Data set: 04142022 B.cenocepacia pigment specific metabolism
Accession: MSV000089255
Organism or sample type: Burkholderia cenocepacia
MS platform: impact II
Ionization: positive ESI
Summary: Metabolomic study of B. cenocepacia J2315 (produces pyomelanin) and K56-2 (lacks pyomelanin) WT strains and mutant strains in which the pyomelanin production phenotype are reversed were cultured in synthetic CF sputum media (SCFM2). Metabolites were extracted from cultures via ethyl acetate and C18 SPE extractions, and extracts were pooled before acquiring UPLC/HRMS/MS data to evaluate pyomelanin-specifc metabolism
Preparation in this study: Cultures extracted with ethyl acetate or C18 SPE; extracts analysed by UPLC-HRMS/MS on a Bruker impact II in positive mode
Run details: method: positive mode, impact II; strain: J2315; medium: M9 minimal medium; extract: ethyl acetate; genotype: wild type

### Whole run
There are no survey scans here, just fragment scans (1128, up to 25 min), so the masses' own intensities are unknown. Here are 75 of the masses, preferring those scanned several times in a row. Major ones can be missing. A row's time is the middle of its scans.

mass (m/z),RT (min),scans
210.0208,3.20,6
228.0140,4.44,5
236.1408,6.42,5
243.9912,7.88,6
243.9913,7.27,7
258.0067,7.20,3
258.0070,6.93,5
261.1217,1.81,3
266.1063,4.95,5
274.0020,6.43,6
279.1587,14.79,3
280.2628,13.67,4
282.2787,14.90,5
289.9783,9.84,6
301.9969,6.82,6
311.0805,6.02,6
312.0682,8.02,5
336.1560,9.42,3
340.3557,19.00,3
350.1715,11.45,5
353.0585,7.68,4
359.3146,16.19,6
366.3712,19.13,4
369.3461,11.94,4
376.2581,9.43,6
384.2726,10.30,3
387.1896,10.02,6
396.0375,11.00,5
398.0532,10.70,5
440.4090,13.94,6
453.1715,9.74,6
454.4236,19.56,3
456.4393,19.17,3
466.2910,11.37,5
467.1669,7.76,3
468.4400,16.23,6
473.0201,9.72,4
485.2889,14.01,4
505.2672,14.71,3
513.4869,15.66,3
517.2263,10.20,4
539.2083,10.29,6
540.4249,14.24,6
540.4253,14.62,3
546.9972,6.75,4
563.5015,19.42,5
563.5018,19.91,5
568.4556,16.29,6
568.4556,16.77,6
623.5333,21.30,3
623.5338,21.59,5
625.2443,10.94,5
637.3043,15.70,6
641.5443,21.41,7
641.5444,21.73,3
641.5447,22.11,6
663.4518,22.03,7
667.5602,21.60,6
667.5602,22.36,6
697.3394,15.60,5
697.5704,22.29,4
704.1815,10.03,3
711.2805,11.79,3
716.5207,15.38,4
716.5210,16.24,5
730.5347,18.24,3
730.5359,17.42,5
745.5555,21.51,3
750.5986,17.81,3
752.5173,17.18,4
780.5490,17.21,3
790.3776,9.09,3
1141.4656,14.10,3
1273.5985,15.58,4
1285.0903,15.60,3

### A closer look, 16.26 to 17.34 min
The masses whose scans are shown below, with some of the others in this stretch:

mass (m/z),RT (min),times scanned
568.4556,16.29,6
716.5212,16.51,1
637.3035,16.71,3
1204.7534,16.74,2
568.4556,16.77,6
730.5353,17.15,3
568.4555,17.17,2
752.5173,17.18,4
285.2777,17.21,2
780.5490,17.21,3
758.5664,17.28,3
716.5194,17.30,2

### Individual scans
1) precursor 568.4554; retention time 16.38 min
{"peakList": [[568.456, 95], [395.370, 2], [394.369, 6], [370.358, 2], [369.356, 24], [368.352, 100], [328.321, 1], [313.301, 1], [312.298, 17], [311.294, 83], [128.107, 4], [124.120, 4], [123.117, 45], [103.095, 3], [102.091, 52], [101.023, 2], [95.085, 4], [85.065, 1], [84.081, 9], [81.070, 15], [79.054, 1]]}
Ion C33H62NO6+, likely [M+H]+ of C33H61NO6; structure open.
Peaks:
  m/z 81.070 C6H9+
  m/z 84.081 C5H10N+
  m/z 95.085 C7H11+
  m/z 102.091 C5H12NO+
  m/z 123.117 C9H15+
  m/z 311.294 C20H39O2+
  m/z 368.352 C23H46NO2+
  m/z 394.369 C25H48NO2+
  m/z 568.456 precursor
Structure candidates for C33H61NO6 [M+H]+, most likely first:
  0.22 CCCCCCCCCCCCCCCCCC(=O)OCCN1C(C)(C)CC(OC(=O)CCC(=O)O)CC1(C)C (in silico)
  0.78 other

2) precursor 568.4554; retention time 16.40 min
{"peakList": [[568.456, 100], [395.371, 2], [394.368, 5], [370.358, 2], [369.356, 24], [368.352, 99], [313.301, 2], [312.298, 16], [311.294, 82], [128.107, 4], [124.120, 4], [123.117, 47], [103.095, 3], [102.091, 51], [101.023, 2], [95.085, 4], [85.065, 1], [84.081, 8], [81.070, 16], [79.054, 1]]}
Ion C33H62NO6+, likely [M+H]+ of C33H61NO6; structure open.
Peaks:
  m/z 81.070 C6H9+
  m/z 84.081 C5H10N+
  m/z 95.085 C7H11+
  m/z 102.091 C5H12NO+
  m/z 123.117 C9H15+
  m/z 128.107 C7H14NO+
  m/z 311.294 C20H39O2+
  m/z 368.352 C23H46NO2+
  m/z 394.368 C25H48NO2+
  m/z 568.456 precursor
Structure candidates for C33H61NO6 [M+H]+, most likely first:
  0.22 CCCCCCCCCCCCCCCCCC(=O)OCCN1C(C)(C)CC(OC(=O)CCC(=O)O)CC1(C)C (in silico)
  0.78 other

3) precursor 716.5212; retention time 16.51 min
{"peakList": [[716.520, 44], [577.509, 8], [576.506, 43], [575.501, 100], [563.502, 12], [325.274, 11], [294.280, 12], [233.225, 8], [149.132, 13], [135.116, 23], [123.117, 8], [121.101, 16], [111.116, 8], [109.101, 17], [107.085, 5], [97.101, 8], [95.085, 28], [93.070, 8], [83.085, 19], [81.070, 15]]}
Lipid: PE 34:2 (C39H74NO8P, [M+H]+).
Peaks:
  m/z 81.070 C6H9+
  m/z 83.085 C6H11+
  m/z 93.070 C7H9+
  m/z 95.085 C7H11+
  m/z 97.101 C7H13+
  m/z 107.085 C8H11+
  m/z 109.101 C8H13+
  m/z 111.116 C8H15+
  m/z 121.101 C9H13+
  m/z 123.117 C9H15+
  m/z 135.116 C10H15+
  m/z 149.132 C11H17+
  m/z 233.225 C17H29+
  m/z 294.280 C19H36NO+
  m/z 325.274 C20H37O3+
  m/z 563.502 C36H67O4+
  m/z 575.501 C37H67O4+
  m/z 716.520 precursor

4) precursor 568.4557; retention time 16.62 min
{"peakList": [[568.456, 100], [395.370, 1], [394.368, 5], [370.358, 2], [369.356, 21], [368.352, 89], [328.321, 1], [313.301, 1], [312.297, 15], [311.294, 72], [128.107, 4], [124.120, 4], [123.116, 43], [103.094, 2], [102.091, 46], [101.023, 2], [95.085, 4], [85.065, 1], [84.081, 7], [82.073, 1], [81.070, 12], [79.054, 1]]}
Ion C33H62NO6+, likely [M+H]+ of C33H61NO6; structure open.
Peaks:
  m/z 81.070 C6H9+
  m/z 84.081 C5H10N+
  m/z 95.085 C7H11+
  m/z 102.091 C5H12NO+
  m/z 123.116 C9H15+
  m/z 128.107 C7H14NO+
  m/z 311.294 C20H39O2+
  m/z 368.352 C23H46NO2+
  m/z 394.368 C25H48NO2+
  m/z 568.456 precursor
Structure candidates for C33H61NO6 [M+H]+, most likely first:
  0.22 CCCCCCCCCCCCCCCCCC(=O)OCCN1C(C)(C)CC(OC(=O)CCC(=O)O)CC1(C)C (in silico)
  0.78 other

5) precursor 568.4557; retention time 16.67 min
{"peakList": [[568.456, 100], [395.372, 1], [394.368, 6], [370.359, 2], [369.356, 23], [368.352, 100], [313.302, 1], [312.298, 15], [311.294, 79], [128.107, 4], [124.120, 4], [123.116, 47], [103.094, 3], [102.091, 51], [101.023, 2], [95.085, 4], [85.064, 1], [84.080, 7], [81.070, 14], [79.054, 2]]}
Ion C33H62NO6+, likely [M+H]+ of C33H61NO6; structure open.
Peaks:
  m/z 81.070 C6H9+
  m/z 84.080 C5H10N+
  m/z 95.085 C7H11+
  m/z 102.091 C5H12NO+
  m/z 123.116 C9H15+
  m/z 311.294 C20H39O2+
  m/z 368.352 C23H46NO2+
  m/z 394.368 C25H48NO2+
  m/z 568.456 precursor
Structure candidates for C33H61NO6 [M+H]+, most likely first:
  0.22 CCCCCCCCCCCCCCCCCC(=O)OCCN1C(C)(C)CC(OC(=O)CCC(=O)O)CC1(C)C (in silico)
  0.78 other

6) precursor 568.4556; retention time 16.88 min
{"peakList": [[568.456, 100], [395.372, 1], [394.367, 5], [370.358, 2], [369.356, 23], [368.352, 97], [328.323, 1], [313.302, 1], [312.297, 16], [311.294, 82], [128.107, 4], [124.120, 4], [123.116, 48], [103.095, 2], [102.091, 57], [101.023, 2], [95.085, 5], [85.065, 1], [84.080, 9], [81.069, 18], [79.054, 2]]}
Ion C33H62NO6+, likely [M+H]+ of C33H61NO6; structure open.
Peaks:
  m/z 81.069 C6H9+
  m/z 84.080 C5H10N+
  m/z 95.085 C7H11+
  m/z 102.091 C5H12NO+
  m/z 123.116 C9H15+
  m/z 128.107 C7H14NO+
  m/z 311.294 C20H39O2+
  m/z 368.352 C23H46NO2+
  m/z 394.367 C25H48NO2+
  m/z 568.456 precursor
Structure candidates for C33H61NO6 [M+H]+, most likely first:
  0.22 CCCCCCCCCCCCCCCCCC(=O)OCCN1C(C)(C)CC(OC(=O)CCC(=O)O)CC1(C)C (in silico)
  0.78 other

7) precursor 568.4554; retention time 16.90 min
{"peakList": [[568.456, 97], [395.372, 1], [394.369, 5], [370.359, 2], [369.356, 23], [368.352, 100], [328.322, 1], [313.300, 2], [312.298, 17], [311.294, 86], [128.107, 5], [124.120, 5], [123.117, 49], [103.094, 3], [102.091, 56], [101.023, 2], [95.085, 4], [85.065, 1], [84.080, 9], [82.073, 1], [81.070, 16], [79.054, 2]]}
Ion C33H62NO6+, likely [M+H]+ of C33H61NO6; structure open. Likely class: Fatty Acyls.
Peaks:
  m/z 81.070 C6H9+
  m/z 84.080 C5H10N+
  m/z 95.085 C7H11+
  m/z 102.091 C5H12NO+
  m/z 123.117 C9H15+
  m/z 128.107 C7H14NO+
  m/z 311.294 C20H39O2+
  m/z 368.352 C23H46NO2+
  m/z 394.369 C25H48NO2+
  m/z 568.456 precursor
Structure candidates for C33H61NO6 [M+H]+, most likely first:
  0.22 CCCCCCCCCCCCCCCCCC(=O)OCCN1C(C)(C)CC(OC(=O)CCC(=O)O)CC1(C)C (in silico)
  0.78 other

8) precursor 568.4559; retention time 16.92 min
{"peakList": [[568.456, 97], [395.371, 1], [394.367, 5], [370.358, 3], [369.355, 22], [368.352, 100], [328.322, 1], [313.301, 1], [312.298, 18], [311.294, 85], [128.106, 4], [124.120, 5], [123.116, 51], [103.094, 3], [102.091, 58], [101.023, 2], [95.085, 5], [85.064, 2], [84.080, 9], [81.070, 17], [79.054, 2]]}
Ion C33H62NO6+, likely [M+H]+ of C33H61NO6; structure open.
Peaks:
  m/z 81.070 C6H9+
  m/z 84.080 C5H10N+
  m/z 95.085 C7H11+
  m/z 102.091 C5H12NO+
  m/z 123.116 C9H15+
  m/z 128.106 C7H14NO+
  m/z 311.294 C20H39O2+
  m/z 368.352 C23H46NO2+
  m/z 394.367 C25H48NO2+
  m/z 568.456 precursor
Structure candidates for C33H61NO6 [M+H]+, most likely first:
  0.22 CCCCCCCCCCCCCCCCCC(=O)OCCN1C(C)(C)CC(OC(=O)CCC(=O)O)CC1(C)C (in silico)
  0.78 other

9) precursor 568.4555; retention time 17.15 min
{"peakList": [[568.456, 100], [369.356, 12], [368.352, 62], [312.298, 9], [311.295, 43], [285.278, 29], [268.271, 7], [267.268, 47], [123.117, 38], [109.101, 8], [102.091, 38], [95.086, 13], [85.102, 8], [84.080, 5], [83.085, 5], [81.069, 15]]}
Ion C33H62NO6+, likely [M+H]+ of C33H61NO6; structure open.
Peaks:
  m/z 81.069 C6H9+
  m/z 83.085 C6H11+
  m/z 84.080 C5H10N+
  m/z 85.102 C6H13+
  m/z 95.086 C7H11+
  m/z 102.091 C5H12NO+
  m/z 109.101 C8H13+
  m/z 123.117 C9H15+
  m/z 267.268 C18H35O+
  m/z 285.278 C18H37O2+
  m/z 311.295 C20H39O2+
  m/z 368.352 C23H46NO2+
  m/z 568.456 precursor
Structure candidates for C33H61NO6 [M+H]+, most likely first:
  0.22 CCCCCCCCCCCCCCCCCC(=O)OCCN1C(C)(C)CC(OC(=O)CCC(=O)O)CC1(C)C (in silico)
  0.78 other

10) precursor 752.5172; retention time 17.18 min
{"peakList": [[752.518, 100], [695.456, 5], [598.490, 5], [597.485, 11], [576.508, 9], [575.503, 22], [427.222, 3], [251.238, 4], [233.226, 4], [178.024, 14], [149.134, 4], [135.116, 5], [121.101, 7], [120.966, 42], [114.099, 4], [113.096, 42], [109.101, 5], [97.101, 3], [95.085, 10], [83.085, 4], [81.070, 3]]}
Ion C40H76NNaO8P+, likely [M+Na]+ of C40H76NO8P; structure open.
Peaks:
  m/z 81.070 C6H9+
  m/z 83.085 C6H11+
  m/z 95.085 C7H11+
  m/z 97.101 C7H13+
  m/z 109.101 C8H13+
  m/z 113.096 C7H13O+
  m/z 121.101 C9H13+
  m/z 135.116 C10H15+
  m/z 178.024 C3H10NNaO4P+
  m/z 233.226 C17H29+
  m/z 251.238 C17H31O+
  m/z 695.456 C37H69NaO8P+ loss of C3H7N
  m/z 752.518 precursor
Structure candidates for C40H76NO8P [M+Na]+, most likely first:
  0.12 CCCCCCCC=CCCCCCCCC(=O)OCC(COP(=O)(O)OCCNC)OC(=O)CCCCCCCC=CCCCCCCC (in silico)
  0.09 PE-NMe(18:1(9Z)/16:1(9Z)), CCCCCCC=CCCCCCCCC(=O)OC(COC(=O)CCCCCCCC=CCCCCCCCC)COP(=O)(O)OCCNC
  0.07 PE-NMe(16:1(9Z)/18:1(11Z)), CCCCCCC=CCCCCCCCCCC(=O)OC(COC(=O)CCCCCCCC=CCCCCCC)COP(=O)(O)OCCNC
  0.72 other

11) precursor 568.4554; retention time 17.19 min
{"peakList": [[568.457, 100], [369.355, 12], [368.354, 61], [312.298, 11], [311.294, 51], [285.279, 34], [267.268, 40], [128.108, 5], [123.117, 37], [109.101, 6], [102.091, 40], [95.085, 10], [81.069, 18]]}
Ion C33H62NO6+, likely [M+H]+ of C33H61NO6; structure open.
Peaks:
  m/z 81.069 C6H9+
  m/z 95.085 C7H11+
  m/z 102.091 C5H12NO+
  m/z 109.101 C8H13+
  m/z 123.117 C9H15+
  m/z 267.268 C18H35O+
  m/z 285.279 C18H37O2+
  m/z 311.294 C20H39O2+
  m/z 368.354 C23H46NO2+
  m/z 568.457 precursor
Structure candidates for C33H61NO6 [M+H]+, most likely first:
  0.22 CCCCCCCCCCCCCCCCCC(=O)OCCN1C(C)(C)CC(OC(=O)CCC(=O)O)CC1(C)C (in silico)
  0.78 other

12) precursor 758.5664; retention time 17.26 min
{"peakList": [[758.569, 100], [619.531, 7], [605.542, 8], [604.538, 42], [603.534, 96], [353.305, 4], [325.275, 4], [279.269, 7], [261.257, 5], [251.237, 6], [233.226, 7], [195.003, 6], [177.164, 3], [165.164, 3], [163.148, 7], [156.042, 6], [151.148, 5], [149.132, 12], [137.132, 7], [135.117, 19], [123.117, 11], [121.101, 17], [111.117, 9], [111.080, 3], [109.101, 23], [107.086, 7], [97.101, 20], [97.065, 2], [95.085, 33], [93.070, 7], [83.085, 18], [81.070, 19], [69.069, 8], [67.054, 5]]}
Ion formula probably C42H81NO8P+.
Peaks:
  m/z 67.054 C5H7+
  m/z 69.069 C5H9+
  m/z 81.070 C6H9+
  m/z 83.085 C6H11+
  m/z 93.070 C7H9+
  m/z 95.085 C7H11+
  m/z 97.101 C7H13+
  m/z 107.086 C8H11+
  m/z 109.101 C8H13+
  m/z 111.117 C8H15+
  m/z 121.101 C9H13+
  m/z 123.117 C9H15+
  m/z 135.117 C10H15+
  m/z 137.132 C10H17+
  m/z 149.132 C11H17+
  m/z 151.148 C11H19+
  m/z 156.042 C3H11NO4P+
  m/z 163.148 C12H19+
  m/z 233.226 C17H29+
  m/z 251.237 C17H31O+
  m/z 261.257 C19H33+
  m/z 279.269 C19H35O+
  m/z 603.534 C39H71O4+
  m/z 619.531 C39H71O5+
  m/z 758.569 precursor

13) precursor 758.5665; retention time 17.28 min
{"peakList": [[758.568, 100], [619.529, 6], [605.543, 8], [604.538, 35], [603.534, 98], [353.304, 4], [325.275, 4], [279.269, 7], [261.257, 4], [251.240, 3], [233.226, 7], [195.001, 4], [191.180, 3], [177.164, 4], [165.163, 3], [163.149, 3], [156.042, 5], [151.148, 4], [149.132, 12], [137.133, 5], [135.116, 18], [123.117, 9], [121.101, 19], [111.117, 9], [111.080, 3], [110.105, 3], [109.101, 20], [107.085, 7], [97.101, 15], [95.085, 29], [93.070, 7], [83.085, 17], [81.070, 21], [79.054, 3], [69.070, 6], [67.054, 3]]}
Ion formula probably C42H81NO8P+.
Peaks:
  m/z 69.070 C5H9+
  m/z 81.070 C6H9+
  m/z 83.085 C6H11+
  m/z 93.070 C7H9+
  m/z 95.085 C7H11+
  m/z 97.101 C7H13+
  m/z 107.085 C8H11+
  m/z 109.101 C8H13+
  m/z 111.117 C8H15+
  m/z 121.101 C9H13+
  m/z 123.117 C9H15+
  m/z 135.116 C10H15+
  m/z 137.133 C10H17+
  m/z 149.132 C11H17+
  m/z 151.148 C11H19+
  m/z 156.042 C3H11NO4P+
  m/z 233.226 C17H29+
  m/z 261.257 C19H33+
  m/z 279.269 C19H35O+
  m/z 603.534 C39H71O4+
  m/z 619.529 C39H71O5+
  m/z 758.568 precursor

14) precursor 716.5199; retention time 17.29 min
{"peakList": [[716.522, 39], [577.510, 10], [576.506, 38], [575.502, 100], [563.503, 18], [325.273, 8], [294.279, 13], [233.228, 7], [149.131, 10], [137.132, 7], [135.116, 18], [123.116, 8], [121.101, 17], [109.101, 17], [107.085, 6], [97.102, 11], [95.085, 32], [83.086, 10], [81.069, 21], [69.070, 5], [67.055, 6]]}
PE 34:2, C39H74NO8P, [M+H]+; phosphatidylethanolamine by its class-specific fragments.
Peaks:
  m/z 67.055 C5H7+
  m/z 69.070 C5H9+
  m/z 81.069 C6H9+
  m/z 83.086 C6H11+
  m/z 95.085 C7H11+
  m/z 97.102 C7H13+
  m/z 107.085 C8H11+
  m/z 109.101 C8H13+
  m/z 121.101 C9H13+
  m/z 123.116 C9H15+
  m/z 135.116 C10H15+
  m/z 137.132 C10H17+
  m/z 149.131 C11H17+
  m/z 294.279 C19H36NO+
  m/z 325.273 C20H37O3+
  m/z 563.503 C36H67O4+
  m/z 575.502 C37H67O4+
  m/z 716.522 precursor

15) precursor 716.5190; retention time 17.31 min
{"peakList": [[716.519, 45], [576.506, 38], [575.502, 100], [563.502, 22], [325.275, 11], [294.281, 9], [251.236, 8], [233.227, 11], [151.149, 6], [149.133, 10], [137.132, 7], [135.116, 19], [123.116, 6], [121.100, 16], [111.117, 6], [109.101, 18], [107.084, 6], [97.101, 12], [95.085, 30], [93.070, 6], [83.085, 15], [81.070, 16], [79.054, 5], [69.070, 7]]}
Fragments are those of a phosphatidylethanolamine. Mass fits PE 34:2, C39H74NO8P, as [M+H]+.
Peaks:
  m/z 69.070 C5H9+
  m/z 79.054 C6H7+
  m/z 81.070 C6H9+
  m/z 83.085 C6H11+
  m/z 93.070 C7H9+
  m/z 95.085 C7H11+
  m/z 97.101 C7H13+
  m/z 107.084 C8H11+
  m/z 109.101 C8H13+
  m/z 111.117 C8H15+
  m/z 121.100 C9H13+
  m/z 123.116 C9H15+
  m/z 135.116 C10H15+
  m/z 137.132 C10H17+
  m/z 149.133 C11H17+
  m/z 151.149 C11H19+
  m/z 233.227 C17H29+
  m/z 251.236 C17H31O+
  m/z 294.281 C19H36NO+
  m/z 325.275 C20H37O3+
  m/z 563.502 C36H67O4+
  m/z 575.502 C37H67O4+
  m/z 716.519 precursor

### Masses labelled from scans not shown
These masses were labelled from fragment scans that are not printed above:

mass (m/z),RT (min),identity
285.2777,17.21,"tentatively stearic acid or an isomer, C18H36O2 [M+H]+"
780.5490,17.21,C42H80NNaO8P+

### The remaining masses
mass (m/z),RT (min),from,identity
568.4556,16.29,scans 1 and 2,probably C33H61NO6 [M+H]+
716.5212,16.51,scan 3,"PE 34:2, C39H74NO8P [M+H]+"
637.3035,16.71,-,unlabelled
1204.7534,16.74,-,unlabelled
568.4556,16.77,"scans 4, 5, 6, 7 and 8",probably C33H61NO6 [M+H]+
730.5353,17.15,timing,probably [M+H]+ of the molecule that gives 752.5173 (C40H76NO8P)
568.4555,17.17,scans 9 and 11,probably C33H61NO6 [M+H]+
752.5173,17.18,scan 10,probably C40H76NO8P [M+Na]+
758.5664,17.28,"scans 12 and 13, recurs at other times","tentatively C42H81NO8P+ (perhaps background, or a peak's tail)"
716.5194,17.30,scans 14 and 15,"PE 34:2, C39H74NO8P [M+H]+"

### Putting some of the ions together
- At 17.18 min, 2 masses probably come from one molecule, C40H76NO8P: 752.5173 [M+Na]+ and 730.5353 [M+H]+.